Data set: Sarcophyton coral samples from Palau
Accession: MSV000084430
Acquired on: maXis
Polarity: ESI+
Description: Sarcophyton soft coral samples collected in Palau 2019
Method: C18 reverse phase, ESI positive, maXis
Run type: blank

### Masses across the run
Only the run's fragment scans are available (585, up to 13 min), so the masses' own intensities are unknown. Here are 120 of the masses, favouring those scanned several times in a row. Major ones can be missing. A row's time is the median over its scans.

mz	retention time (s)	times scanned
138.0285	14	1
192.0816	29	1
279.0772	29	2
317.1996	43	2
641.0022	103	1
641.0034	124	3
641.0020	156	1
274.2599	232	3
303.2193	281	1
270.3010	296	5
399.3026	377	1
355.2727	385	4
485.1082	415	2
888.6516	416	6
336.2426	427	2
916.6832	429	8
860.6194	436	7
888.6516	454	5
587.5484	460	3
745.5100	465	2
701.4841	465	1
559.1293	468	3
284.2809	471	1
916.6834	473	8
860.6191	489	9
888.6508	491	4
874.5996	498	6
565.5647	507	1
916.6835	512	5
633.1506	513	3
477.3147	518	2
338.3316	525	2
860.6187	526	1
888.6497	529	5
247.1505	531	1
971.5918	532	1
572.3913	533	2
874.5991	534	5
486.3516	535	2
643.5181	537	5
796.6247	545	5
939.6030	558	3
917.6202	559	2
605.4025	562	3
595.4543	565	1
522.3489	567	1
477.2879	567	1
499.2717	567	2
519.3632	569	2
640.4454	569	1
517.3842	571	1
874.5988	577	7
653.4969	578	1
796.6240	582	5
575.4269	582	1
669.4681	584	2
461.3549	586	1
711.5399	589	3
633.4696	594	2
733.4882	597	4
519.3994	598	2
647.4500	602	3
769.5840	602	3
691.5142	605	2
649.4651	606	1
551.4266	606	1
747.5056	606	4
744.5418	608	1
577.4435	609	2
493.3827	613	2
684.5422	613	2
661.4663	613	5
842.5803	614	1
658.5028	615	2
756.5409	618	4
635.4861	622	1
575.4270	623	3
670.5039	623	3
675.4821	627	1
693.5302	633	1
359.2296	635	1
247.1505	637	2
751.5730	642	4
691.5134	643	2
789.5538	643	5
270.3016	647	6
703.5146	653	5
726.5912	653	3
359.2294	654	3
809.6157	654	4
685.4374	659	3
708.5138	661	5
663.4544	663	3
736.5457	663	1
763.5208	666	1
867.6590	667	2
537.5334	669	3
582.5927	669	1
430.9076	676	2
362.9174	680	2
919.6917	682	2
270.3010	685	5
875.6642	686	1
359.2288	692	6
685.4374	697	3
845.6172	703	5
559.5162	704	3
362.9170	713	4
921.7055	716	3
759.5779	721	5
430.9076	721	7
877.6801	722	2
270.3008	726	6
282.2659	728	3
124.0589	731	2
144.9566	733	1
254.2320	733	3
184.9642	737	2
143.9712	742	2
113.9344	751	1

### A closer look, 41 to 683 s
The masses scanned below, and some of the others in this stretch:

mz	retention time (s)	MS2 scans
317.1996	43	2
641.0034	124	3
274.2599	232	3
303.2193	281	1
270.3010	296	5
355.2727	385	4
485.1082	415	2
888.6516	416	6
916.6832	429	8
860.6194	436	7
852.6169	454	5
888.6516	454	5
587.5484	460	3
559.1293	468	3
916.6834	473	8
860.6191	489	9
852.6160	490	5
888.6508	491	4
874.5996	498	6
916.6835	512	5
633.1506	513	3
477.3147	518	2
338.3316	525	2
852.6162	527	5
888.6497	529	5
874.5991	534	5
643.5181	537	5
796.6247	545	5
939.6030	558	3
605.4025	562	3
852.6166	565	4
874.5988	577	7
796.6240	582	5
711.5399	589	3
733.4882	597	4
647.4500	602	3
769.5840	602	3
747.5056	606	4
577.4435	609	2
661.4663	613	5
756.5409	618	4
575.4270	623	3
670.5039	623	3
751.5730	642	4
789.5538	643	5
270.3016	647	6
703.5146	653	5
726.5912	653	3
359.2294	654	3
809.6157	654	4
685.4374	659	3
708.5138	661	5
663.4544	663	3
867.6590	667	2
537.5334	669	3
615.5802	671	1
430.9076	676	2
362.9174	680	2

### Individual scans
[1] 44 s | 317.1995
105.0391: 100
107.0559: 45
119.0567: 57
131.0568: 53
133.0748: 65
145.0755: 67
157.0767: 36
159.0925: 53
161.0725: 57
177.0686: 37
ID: Low-mass fragments fit 145.0755 C9H9N2+.

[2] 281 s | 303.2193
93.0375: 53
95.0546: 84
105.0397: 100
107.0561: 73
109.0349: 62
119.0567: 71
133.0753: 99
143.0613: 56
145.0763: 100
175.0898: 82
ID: Low-mass fragments fit 145.0763 C9H9N2+.

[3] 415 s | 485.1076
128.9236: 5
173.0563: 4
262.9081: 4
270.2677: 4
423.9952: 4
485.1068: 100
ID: Tentative composition C19H30ClO8S2+.

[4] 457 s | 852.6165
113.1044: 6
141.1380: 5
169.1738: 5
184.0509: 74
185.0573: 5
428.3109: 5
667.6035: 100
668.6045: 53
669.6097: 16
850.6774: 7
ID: Tentative composition C48H87NO9P+.
Peak assignments: 184.0509 = C12H8O2+•; 667.6035 = C45H79O3+ (loss of C3H8NO6P)

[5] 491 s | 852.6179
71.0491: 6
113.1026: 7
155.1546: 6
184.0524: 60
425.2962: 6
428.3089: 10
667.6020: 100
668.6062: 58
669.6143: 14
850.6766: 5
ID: Tentative composition C48H87NO9P+.
Peak assignments: 71.0491 = C4H7O+; 667.6020 = C45H79O3+ (loss of C3H8NO6P)

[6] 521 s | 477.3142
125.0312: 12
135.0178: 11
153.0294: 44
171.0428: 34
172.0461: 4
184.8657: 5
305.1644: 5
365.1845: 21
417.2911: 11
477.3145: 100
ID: Mass differences fit C2H4O2 to 417.2911. Low-mass fragments fit 153.0294 C6H5N2O3+.

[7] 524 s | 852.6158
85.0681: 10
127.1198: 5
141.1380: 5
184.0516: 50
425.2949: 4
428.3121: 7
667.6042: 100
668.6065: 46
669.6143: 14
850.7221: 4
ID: Tentative composition C48H87NO9P+.
Peak assignments: 428.3121 = C20H47NO6P+; 667.6042 = C45H79O3+ (loss of C3H8NO6P)

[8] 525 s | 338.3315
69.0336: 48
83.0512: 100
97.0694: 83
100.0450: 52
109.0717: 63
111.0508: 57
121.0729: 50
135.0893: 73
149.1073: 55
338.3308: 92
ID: Low-mass fragments fit 69.0336 C4H5O+.

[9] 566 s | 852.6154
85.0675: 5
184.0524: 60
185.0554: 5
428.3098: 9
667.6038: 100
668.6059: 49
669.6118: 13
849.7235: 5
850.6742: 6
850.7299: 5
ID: Tentative composition C48H87NO9P+.
Peak assignments: 667.6038 = C45H79O3+ (loss of C3H8NO6P)

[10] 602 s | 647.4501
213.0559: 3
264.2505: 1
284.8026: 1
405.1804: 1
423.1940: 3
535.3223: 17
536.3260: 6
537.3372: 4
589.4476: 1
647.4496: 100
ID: Tentative composition C36H64NaO8+. A better scan would help confirm this.
Peak assignments: 535.3223 = C28H48NaO8+ (loss of C8H16); 589.4476 = C36H61O6+; 647.4496 = precursor

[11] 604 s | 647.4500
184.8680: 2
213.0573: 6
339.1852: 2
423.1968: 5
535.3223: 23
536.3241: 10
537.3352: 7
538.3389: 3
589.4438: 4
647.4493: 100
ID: Tentative composition C36H64NaO8+. A better scan would help confirm this.

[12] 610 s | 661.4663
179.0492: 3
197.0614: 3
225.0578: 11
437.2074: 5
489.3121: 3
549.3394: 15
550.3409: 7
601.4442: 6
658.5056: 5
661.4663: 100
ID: Tentative composition C37H66NaO8+.

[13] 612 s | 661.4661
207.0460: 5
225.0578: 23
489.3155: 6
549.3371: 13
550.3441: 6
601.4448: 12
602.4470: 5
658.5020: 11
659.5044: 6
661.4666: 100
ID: Tentative composition C37H66NaO8+.

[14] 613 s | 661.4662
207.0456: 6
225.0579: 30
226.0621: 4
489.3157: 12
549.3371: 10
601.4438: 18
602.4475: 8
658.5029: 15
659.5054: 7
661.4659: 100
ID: Tentative composition C37H66NaO8+.

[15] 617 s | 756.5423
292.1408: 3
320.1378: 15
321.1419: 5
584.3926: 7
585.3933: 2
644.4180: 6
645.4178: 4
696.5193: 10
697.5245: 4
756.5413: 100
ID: Mass differences fit C2H4O2 to 696.5193.

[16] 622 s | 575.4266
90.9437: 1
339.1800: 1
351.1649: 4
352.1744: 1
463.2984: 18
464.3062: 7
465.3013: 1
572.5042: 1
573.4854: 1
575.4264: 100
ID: Ranked ion formulas (unconfirmed): C42H55O+, score 0.11.

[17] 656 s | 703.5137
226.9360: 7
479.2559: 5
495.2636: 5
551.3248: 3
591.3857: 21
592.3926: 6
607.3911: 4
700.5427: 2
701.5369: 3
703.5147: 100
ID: Tentative composition C40H72NaO8+.

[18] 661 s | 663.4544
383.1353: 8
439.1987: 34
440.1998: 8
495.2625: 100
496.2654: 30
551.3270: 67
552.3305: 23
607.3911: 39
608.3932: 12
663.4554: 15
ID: Composition C42H64O4P+; not identified further. A better scan would help confirm this.

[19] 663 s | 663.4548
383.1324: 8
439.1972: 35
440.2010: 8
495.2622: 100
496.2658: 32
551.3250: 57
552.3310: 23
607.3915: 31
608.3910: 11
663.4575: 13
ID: Composition C42H64O4P+; not identified further. A better scan would help confirm this.

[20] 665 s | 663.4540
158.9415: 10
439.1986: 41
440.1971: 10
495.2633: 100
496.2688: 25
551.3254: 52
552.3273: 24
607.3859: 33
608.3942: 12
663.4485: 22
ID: Composition C42H64O4P+; not identified further. A better scan would help confirm this.

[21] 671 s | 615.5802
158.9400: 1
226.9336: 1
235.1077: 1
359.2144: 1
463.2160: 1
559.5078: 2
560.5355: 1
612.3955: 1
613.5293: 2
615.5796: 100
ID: Reads as inorganic or metal-containing ion. A better scan would help confirm this.

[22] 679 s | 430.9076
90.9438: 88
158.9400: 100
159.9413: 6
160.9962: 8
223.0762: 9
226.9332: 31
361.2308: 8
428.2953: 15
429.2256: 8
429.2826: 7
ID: Reads as inorganic or metal-containing ion.

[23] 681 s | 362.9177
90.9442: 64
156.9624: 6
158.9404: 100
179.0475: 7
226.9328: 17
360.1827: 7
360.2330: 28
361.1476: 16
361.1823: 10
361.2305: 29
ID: Reads as inorganic or metal-containing ion.

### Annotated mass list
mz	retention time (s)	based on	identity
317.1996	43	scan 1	unlabelled
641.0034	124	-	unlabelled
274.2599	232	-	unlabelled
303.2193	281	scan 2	unlabelled
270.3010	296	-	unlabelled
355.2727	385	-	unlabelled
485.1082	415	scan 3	tentatively C19H30ClO8S2+
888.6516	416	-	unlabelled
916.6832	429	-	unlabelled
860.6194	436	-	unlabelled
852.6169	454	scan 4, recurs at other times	tentatively C48H87NO9P+ (perhaps background, or a peak's tail)
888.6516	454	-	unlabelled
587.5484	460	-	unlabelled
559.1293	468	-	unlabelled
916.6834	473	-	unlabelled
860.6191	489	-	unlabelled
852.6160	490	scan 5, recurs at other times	tentatively C48H87NO9P+ (perhaps background, or a peak's tail)
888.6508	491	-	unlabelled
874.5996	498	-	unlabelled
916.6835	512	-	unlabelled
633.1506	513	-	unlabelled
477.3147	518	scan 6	unlabelled
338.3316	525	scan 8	unlabelled
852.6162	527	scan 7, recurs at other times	tentatively C48H87NO9P+ (perhaps background, or a peak's tail)
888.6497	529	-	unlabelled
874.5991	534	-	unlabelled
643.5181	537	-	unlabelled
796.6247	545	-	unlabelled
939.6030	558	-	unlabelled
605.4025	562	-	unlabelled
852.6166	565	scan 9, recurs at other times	tentatively C48H87NO9P+ (perhaps background, or a peak's tail)
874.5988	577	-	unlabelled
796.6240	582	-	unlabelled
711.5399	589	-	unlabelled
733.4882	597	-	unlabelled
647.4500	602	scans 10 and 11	tentatively C36H64NaO8+
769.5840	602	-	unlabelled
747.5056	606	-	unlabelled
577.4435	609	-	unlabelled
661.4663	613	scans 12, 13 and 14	tentatively C37H66NaO8+
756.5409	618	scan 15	unlabelled
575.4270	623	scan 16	unlabelled
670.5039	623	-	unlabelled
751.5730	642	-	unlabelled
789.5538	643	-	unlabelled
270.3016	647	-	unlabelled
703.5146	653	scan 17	tentatively C40H72NaO8+
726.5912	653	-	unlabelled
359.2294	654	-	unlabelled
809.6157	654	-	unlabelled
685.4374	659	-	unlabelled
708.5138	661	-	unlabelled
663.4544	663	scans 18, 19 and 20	probably C42H64O4P+
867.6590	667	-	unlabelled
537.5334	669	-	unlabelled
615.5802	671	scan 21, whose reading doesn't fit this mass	unlabelled
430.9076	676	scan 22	probably an inorganic or metal-containing ion
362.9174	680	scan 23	probably an inorganic or metal-containing ion